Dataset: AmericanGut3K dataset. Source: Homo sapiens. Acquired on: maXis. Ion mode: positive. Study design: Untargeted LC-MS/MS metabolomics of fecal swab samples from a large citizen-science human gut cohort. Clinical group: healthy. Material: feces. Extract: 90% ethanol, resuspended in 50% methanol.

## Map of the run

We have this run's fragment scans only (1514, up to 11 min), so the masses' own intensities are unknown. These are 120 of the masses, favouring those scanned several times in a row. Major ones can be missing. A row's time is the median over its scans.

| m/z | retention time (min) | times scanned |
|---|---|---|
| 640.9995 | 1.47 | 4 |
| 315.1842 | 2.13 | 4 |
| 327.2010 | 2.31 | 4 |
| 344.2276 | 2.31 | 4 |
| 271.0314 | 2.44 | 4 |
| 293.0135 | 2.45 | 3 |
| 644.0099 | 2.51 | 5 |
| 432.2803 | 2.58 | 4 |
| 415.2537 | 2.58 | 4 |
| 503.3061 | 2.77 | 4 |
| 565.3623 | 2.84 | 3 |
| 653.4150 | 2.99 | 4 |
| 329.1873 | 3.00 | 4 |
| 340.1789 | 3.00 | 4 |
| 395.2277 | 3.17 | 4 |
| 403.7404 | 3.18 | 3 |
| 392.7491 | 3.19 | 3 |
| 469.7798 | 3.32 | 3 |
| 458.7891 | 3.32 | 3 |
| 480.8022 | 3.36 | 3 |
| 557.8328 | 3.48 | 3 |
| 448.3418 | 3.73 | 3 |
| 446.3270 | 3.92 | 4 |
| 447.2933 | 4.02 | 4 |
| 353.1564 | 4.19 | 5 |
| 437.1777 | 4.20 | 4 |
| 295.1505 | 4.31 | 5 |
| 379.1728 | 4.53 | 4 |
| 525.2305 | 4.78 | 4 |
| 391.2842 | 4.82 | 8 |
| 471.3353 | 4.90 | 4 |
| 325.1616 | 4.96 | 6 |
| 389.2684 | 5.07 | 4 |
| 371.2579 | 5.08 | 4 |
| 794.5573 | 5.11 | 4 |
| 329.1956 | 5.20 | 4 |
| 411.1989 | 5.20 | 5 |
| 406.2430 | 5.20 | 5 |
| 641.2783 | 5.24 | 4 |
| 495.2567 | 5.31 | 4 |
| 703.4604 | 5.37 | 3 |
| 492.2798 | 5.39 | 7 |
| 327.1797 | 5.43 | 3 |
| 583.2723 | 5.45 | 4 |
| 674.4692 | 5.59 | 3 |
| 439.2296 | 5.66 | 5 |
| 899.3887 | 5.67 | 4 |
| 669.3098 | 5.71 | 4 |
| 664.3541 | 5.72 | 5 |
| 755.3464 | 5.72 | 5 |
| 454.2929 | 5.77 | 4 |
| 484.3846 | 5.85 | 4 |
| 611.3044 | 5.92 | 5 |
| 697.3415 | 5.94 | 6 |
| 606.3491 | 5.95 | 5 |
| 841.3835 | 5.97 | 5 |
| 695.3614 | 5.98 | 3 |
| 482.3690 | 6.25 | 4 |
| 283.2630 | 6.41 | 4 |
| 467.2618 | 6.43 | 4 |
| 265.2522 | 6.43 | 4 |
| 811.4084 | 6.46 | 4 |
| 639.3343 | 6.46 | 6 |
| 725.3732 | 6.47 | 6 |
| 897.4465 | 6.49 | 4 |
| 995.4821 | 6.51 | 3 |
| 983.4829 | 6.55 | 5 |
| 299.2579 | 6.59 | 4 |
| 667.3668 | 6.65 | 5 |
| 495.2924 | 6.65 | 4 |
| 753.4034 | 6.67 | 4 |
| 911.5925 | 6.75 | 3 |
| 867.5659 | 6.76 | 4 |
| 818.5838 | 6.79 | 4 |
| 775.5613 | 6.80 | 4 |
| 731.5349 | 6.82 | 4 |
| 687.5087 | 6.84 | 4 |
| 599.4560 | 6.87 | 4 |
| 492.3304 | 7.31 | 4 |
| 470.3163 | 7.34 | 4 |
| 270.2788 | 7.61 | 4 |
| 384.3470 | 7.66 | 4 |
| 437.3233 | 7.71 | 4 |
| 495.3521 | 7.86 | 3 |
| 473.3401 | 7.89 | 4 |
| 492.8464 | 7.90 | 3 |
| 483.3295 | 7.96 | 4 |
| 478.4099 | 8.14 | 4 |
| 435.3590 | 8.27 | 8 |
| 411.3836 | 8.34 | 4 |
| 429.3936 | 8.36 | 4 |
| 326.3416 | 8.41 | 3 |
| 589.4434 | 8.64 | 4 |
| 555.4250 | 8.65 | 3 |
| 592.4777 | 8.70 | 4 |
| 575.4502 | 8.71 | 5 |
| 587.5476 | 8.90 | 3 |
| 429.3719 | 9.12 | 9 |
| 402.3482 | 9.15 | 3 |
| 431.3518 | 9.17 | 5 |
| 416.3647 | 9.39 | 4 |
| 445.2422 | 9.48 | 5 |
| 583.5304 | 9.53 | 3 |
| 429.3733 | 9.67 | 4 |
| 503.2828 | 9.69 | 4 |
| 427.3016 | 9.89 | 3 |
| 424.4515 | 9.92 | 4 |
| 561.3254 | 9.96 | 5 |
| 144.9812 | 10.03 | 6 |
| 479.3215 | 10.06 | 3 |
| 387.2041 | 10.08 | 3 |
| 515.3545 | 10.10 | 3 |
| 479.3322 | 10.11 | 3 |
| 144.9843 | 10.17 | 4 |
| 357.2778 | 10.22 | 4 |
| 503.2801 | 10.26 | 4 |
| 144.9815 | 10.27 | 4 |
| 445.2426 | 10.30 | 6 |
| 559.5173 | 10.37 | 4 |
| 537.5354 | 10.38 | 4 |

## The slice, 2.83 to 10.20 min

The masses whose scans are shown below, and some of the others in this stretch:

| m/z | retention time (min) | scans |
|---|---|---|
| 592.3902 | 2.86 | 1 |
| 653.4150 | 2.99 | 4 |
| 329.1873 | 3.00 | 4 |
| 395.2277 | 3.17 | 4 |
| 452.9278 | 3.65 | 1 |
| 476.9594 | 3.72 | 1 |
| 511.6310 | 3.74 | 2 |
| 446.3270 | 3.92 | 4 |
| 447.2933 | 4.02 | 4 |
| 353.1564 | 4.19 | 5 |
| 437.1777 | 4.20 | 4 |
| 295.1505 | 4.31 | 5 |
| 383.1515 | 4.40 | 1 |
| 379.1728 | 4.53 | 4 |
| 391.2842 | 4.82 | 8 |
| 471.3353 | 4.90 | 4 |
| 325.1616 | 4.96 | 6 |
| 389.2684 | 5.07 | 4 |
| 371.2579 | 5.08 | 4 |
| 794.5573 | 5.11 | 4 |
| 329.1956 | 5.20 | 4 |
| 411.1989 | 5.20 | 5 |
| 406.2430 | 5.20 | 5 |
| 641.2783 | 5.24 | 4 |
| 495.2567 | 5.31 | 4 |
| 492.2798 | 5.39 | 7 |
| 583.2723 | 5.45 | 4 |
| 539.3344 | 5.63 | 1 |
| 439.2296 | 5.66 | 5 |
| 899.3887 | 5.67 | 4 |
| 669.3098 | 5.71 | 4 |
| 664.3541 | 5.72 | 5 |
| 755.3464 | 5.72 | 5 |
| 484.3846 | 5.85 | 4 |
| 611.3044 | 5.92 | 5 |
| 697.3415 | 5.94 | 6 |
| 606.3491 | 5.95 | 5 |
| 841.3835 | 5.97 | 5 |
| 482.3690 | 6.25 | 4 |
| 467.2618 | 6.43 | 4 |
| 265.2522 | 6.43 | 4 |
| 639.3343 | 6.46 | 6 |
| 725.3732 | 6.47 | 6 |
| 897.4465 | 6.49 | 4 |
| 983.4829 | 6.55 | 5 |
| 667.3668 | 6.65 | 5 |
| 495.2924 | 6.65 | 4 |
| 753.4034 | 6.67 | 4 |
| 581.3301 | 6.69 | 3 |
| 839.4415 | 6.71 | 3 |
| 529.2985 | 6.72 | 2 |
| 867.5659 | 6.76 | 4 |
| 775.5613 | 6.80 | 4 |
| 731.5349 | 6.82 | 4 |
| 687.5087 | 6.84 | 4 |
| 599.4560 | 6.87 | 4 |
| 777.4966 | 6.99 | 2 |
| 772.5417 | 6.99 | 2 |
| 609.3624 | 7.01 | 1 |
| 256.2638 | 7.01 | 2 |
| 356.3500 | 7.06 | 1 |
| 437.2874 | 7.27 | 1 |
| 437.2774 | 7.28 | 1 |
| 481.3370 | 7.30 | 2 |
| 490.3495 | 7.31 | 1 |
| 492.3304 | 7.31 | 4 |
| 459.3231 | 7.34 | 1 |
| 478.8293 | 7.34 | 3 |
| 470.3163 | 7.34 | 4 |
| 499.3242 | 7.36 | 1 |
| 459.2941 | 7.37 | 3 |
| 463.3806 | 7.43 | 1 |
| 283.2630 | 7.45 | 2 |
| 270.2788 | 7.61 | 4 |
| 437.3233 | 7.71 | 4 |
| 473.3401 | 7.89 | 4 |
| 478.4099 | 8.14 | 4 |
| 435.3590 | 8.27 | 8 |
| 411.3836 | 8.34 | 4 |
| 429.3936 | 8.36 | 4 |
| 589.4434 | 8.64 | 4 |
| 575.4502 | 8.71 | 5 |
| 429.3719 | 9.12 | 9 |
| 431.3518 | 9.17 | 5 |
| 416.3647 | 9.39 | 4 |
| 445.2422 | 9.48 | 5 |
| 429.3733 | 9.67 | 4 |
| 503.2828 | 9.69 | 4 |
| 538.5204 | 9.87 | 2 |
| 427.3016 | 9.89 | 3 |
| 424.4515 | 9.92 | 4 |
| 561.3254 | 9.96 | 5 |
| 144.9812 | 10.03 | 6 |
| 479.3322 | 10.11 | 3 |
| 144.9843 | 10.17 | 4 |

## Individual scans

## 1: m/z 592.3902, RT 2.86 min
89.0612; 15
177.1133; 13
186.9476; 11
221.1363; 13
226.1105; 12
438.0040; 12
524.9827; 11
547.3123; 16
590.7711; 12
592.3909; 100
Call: Best ion formula, uncertain: C26H58NO13+. This scan alone may not settle the call.

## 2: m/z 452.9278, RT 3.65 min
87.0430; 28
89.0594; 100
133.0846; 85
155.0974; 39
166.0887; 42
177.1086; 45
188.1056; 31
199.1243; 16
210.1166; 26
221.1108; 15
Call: By mass alone: 89.0594 C4H9O2+, 87.0430 C4H7O2+. Commonly read as 89.0594 (polyethylene glycol unit), though other structures fit.

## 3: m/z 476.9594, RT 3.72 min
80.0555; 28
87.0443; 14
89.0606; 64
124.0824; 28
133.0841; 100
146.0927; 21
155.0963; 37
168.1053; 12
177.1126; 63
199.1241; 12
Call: By mass alone: 87.0443 C4H7O2+.

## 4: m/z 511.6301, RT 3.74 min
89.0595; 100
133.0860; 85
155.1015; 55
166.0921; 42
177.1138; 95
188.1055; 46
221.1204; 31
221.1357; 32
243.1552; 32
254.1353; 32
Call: By mass alone: 133.0860 C6H13O3+, 89.0595 C4H9O2+. Commonly read as 133.0860 (polyethylene glycol unit), 89.0595 (polyethylene glycol unit), though other structures fit.

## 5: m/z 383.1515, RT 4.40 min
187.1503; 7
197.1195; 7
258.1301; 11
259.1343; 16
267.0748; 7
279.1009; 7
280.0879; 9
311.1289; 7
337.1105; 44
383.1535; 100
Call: C22H24ClN2O2+; most likely C22H23ClN2O2 as [M+H]+. No structure assigned.

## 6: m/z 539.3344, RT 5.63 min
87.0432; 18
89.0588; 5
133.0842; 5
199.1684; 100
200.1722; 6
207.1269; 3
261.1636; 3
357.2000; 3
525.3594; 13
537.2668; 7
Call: Best ion formula, uncertain: C31H48NaO6+. Confidence 0.68.
Annotated peaks: 199.1684: C12H23O2+; 87.0432: C4H7O2+

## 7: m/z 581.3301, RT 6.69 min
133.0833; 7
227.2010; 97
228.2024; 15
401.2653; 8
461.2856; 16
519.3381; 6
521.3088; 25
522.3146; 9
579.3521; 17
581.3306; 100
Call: Best ion formula, uncertain: C31H49O10+. This scan alone may not settle the call. Confidence 0.68.
Annotated peaks: 581.3306: precursor; 521.3088: C29H45O8+; 401.2653: C25H37O4+; 227.2010: C14H27O2+

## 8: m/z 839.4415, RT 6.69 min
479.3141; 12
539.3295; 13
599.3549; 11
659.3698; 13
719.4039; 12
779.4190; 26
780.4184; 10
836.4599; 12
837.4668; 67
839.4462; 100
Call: Mass differences fit C2H4O2 to 779.4190.

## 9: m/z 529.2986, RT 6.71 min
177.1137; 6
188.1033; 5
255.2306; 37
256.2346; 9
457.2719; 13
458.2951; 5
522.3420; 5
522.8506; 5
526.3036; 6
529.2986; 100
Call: Best ion formula, uncertain: C28H41N4O6+. The call may need more than this one scan.

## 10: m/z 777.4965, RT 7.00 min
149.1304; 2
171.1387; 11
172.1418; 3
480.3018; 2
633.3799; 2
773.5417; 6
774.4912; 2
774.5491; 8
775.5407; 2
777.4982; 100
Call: Best ion formula, uncertain: C38H74NaO14+. This scan alone may not settle the call.

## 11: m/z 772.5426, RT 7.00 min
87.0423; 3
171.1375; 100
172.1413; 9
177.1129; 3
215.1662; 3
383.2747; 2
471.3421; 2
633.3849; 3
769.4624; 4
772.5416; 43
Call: [M+NH4]+ of C38H74O14; a weak lead is CCCCCCCC(=O)OCCOCCOCCOCCOCCOCCOCCOCCOCCOCCOCCOC(=O)CCCCCCC or something close to it. This scan alone may not settle the call. Confidence 0.52.
Ranked candidates for C38H74O14 [M+NH4]+: 23% CCCCCCCC(=O)OCCOCCOCCOCCOCCOCCOCCOCCOCCOCCOCCOC(=O)CCCCCCC; 19% CCCCCCCCCC(=O)OCCOCCOCCOCCOCCOCCOCCOCCOCCOCCOCCOC(=O)CCCCC; 11% CCCCCCCC(=O)OCCOCCOCCOCCOCCOCCOCCOCCOCCOCCOCCOC(=O)C(CC)CCCC; 4% CCCCC(CC)C(=O)OCCOCCOCCOCCOCCOCCOCCOCCOCCOCCOCCOC(=O)C(CC)CCCC; 43% other
Annotated peaks: 772.5416: precursor; 171.1375: C10H19O2+

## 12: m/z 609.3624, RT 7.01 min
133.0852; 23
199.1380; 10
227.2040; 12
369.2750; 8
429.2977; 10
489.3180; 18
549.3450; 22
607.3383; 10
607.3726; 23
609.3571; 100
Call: Mass differences fit C6H12O6 to 429.2977.

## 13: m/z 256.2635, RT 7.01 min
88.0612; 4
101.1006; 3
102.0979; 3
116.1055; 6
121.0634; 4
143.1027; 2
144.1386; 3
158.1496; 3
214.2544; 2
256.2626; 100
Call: C16H34NO+; most likely C16H33NO as [M+H]+. No structure assigned.

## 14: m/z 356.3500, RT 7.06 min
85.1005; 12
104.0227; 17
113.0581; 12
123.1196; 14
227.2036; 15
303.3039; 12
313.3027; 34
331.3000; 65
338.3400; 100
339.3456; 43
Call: Best ion formula, uncertain: C22H46NO2+. Some main peaks are unassigned, so the spectrum may be mixed.

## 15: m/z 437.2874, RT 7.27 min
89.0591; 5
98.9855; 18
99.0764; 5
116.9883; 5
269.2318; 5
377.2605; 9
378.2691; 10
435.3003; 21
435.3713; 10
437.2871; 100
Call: Best ion formula, uncertain: C23H42NaO6+. This scan alone may not settle the call.

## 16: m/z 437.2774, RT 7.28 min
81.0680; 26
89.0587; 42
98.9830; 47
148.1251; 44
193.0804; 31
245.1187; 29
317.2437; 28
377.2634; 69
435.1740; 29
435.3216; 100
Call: By mass alone: 89.0587 C4H9O2+. Commonly read as 89.0587 (polyethylene glycol unit), though other structures fit.

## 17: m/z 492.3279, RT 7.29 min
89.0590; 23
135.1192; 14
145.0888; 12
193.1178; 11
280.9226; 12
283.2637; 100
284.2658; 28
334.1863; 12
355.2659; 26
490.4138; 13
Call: By mass alone: 89.0590 C4H9O2+. Commonly read as 89.0590 (polyethylene glycol unit), though other structures fit.

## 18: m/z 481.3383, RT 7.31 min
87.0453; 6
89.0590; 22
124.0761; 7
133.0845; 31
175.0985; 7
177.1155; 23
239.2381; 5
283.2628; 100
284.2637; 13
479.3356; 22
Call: By mass alone: 124.0761 C7H10NO+, 89.0590 C4H9O2+. Commonly read as 89.0590 (polyethylene glycol unit), though other structures fit.

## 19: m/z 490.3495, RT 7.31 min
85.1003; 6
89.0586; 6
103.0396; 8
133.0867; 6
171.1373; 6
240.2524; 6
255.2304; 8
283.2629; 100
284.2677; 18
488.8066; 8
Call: By mass alone: 103.0396 C4H7O3+, 89.0586 C4H9O2+, 85.1003 C6H13+.

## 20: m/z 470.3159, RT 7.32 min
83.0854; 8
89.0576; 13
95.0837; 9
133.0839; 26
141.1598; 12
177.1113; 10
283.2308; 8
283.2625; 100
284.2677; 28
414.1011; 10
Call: By mass alone: 83.0854 C6H11+.

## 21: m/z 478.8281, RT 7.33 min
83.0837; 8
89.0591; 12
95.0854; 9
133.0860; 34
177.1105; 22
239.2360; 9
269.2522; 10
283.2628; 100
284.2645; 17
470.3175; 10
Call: By mass alone: 133.0860 C6H13O3+, 95.0854 C7H11+, 89.0591 C4H9O2+. Commonly read as 133.0860 (polyethylene glycol unit), though other structures fit.

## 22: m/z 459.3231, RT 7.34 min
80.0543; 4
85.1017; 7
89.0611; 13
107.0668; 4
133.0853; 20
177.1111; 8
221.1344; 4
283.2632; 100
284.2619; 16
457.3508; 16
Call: Best ion formula, uncertain: C27H43N2O4+. This scan alone may not settle the call. Confidence 0.67.
Annotated peaks: 283.2632: C18H35O2+; 85.1017: C6H13+

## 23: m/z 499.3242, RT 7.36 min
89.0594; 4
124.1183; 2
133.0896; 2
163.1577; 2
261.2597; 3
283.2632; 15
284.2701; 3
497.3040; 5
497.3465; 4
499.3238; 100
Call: By mass alone: 89.0594 C4H9O2+. Commonly read as 89.0594 (polyethylene glycol unit), though other structures fit.

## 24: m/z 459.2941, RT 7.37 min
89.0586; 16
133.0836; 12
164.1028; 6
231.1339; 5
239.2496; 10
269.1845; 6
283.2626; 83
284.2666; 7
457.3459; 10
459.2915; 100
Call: Best ion formula, uncertain: C24H43O8+. This scan alone may not settle the call. Confidence 0.81.
Annotated peaks: 459.2915: precursor; 283.2626: C18H35O2+; 89.0586: C4H9O2+

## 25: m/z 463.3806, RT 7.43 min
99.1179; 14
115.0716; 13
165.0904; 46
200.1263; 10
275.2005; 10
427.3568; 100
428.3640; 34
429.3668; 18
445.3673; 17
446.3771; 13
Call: Ion formula C29H51O4+; adduct and structure open. This scan alone may not settle the call. Confidence 0.95.
Ranked candidates for C29H50O4 [M+H]+: 11% Alpha-Tocospiro A, CC(=O)C1(O)C(C)=C(C)C(=O)C12CCC(C)(CCCC(C)CCCC(C)CCCC(C)C)O2; 3% CC1=C(C)C(=O)C(CCC(C)(O)CCCC(C)CCCC(C)CCCC(C)(C)O)=C(C)C1=O; 86% other
Annotated peaks: 446.3771: C29H50O3+•; 445.3673: C29H49O3+; 428.3640: C29H48O2+•; 427.3568: C29H47O2+; 275.2005: C18H27O2+; 165.0904: C10H13O2+

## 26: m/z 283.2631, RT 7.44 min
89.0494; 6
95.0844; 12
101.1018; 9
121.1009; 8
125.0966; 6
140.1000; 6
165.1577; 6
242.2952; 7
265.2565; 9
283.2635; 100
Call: C18H35O2+; most likely C18H34O2 as [M+H]+. No structure assigned.

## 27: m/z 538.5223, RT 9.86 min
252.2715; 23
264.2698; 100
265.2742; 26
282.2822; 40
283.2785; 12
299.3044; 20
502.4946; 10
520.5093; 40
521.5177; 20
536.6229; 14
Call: Ion formula C34H68NO3+; adduct and structure open.

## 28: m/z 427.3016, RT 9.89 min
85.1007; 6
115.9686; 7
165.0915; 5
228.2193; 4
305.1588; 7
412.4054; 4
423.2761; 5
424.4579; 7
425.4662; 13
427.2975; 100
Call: By mass alone: 165.0915 C10H13O2+, 85.1007 C6H13+.

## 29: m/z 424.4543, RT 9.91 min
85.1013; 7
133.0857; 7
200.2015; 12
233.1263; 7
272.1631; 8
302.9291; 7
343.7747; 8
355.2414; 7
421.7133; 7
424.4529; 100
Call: Best ion formula, uncertain: C28H58NO+. This scan alone may not settle the call.

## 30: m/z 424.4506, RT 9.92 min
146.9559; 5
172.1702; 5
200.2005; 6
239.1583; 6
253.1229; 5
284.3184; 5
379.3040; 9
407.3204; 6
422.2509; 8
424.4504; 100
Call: Best ion formula, uncertain: C28H58NO+. This scan alone may not settle the call.

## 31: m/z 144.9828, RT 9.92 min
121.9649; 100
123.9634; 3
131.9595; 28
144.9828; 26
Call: Likely inorganic or metal-containing ion. Confidence 0.80.

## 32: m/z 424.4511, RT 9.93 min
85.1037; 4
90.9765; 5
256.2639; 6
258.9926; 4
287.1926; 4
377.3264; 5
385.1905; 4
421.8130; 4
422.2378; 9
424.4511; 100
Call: Best ion formula, uncertain: C28H58NO+. This scan alone may not settle the call.

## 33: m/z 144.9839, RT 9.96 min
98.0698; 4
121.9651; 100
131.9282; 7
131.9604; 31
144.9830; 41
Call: Best ion formula, uncertain: C5H2N2NaS+. This scan alone may not settle the call. Some main peaks are unassigned, so the spectrum may be mixed.

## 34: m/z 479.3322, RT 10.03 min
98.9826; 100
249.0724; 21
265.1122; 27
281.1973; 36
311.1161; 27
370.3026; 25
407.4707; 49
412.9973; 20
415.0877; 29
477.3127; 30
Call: Best ion formula, uncertain: C26H48NaO6+. This scan alone may not settle the call.

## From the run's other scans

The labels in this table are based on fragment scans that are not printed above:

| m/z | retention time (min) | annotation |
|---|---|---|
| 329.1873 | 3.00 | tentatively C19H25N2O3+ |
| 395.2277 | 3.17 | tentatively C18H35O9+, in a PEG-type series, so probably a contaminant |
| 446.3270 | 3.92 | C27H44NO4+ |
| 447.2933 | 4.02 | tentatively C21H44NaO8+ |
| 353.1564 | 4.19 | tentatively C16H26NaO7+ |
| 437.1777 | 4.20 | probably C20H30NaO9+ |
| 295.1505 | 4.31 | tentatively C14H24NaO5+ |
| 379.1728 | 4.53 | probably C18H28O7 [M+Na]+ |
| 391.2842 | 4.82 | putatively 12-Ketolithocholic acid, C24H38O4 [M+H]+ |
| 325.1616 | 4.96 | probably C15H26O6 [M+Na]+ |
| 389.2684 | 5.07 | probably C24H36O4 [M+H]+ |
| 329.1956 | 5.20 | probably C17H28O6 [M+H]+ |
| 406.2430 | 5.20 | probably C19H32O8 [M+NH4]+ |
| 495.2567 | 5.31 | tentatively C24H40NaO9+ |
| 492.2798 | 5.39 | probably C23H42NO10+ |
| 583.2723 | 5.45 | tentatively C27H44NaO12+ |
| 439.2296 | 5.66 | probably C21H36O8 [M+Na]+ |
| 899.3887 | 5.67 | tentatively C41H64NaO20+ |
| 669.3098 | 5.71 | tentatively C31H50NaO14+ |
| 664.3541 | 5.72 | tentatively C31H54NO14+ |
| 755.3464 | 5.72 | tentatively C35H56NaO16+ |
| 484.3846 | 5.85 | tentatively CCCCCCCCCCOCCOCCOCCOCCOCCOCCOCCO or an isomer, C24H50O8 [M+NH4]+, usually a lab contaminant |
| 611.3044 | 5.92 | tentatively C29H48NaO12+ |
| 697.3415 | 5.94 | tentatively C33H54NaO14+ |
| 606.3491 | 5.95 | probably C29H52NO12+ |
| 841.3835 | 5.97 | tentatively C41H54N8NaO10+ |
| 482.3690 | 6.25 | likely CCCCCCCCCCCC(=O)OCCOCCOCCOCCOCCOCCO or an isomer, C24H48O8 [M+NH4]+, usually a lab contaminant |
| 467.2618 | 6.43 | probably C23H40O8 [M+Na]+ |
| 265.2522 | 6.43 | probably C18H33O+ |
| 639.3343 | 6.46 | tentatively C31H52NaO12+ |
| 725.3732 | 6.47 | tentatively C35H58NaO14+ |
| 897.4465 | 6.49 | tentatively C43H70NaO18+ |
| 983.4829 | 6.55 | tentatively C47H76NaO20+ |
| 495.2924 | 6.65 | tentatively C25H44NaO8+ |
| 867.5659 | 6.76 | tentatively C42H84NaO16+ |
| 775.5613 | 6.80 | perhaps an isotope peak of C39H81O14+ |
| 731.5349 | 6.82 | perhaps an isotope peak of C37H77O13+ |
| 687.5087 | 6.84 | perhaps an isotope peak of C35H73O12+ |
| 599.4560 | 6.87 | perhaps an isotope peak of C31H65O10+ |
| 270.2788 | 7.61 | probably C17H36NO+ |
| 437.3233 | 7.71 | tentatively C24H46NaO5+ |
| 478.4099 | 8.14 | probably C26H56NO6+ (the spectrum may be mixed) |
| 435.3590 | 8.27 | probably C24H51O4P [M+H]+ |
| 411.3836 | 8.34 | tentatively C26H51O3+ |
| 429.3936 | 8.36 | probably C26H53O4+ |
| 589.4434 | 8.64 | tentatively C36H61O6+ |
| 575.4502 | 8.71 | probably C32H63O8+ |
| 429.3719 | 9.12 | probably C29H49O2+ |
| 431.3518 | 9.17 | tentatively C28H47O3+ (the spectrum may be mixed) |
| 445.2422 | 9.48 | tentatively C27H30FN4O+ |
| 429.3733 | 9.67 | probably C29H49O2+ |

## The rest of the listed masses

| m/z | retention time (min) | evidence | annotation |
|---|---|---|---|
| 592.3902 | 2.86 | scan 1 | tentatively C26H58NO13+ |
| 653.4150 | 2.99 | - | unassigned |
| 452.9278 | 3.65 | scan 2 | unassigned |
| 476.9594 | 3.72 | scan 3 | unassigned |
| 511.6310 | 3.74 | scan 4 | unassigned |
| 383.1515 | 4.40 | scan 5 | probably C22H23ClN2O2 [M+H]+ |
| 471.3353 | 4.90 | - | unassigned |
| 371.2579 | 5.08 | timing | probably [M+H-H2O]+ of the molecule that gives 389.2684 (C24H36O4) |
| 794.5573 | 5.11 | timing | probably [2M+NH4]+ of the molecule that gives 389.2684 (C24H36O4) |
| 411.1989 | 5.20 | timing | probably [M+Na]+ of the molecule that gives 406.2430 (C19H32O8) |
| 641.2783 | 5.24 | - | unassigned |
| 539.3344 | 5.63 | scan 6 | tentatively C31H48NaO6+ |
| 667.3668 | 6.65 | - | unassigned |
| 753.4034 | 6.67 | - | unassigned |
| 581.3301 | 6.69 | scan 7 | tentatively C31H49O10+ |
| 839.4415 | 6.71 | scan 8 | unassigned |
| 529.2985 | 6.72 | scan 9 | tentatively C28H41N4O6+ |
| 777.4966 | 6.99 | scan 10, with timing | probably [M+Na]+ of the molecule that gives 772.5417 (C38H74O14), usually a lab contaminant |
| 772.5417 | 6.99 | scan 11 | tentatively CCCCCCCC(=O)OCCOCCOCCOCCOCCOCCOCCOCCOCCOCCOCCOC(=O)CCCCCCC or an isomer, C38H74O14 [M+NH4]+, usually a lab contaminant |
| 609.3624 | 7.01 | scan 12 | unassigned |
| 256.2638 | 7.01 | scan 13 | probably C16H33NO [M+H]+ |
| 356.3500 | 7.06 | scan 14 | tentatively C22H46NO2+ (the spectrum may be mixed) |
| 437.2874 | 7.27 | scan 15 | tentatively C23H42NaO6+ |
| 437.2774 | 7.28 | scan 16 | unassigned |
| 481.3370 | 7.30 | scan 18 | unassigned |
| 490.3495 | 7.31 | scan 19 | unassigned |
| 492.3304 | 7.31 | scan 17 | unassigned |
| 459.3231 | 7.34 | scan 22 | tentatively C27H43N2O4+ |
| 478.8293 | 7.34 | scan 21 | unassigned |
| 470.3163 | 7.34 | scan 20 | unassigned |
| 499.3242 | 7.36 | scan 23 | unassigned |
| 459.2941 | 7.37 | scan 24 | tentatively C24H43O8+ |
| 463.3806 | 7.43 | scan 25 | probably C29H51O4+ |
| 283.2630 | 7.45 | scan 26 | probably C18H34O2 [M+H]+ |
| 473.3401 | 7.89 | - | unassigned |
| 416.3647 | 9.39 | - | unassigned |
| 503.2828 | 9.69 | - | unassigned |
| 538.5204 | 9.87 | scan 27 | probably C34H68NO3+ |
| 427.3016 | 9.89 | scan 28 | unassigned |
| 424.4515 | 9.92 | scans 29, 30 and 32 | tentatively C28H58NO+ |
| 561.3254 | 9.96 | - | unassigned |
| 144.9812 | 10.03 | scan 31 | probably an inorganic or metal-containing ion |
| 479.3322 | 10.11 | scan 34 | tentatively C26H48NaO6+ |
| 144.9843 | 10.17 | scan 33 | tentatively C5H2N2NaS+ (the spectrum may be mixed) |

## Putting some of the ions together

- At 5.07 min, 3 masses probably come from one molecule, C24H36O4: 389.2684 [M+H]+, 371.2579 [M+H-H2O]+ and 794.5573 [2M+NH4]+.
- At 5.20 min, 2 masses probably come from one molecule, C19H32O8: 406.2430 [M+NH4]+ and 411.1989 [M+Na]+.
- At 6.99 min, 2 masses probably come from one molecule, tentatively CCCCCCCC(=O)OCCOCCOCCOCCOCCOCCOCCOCCOCCOCCOCCOC(=O)CCCCCCC or an isomer (C38H74O14), usually a lab contaminant: 772.5417 [M+NH4]+ and 777.4966 [M+Na]+.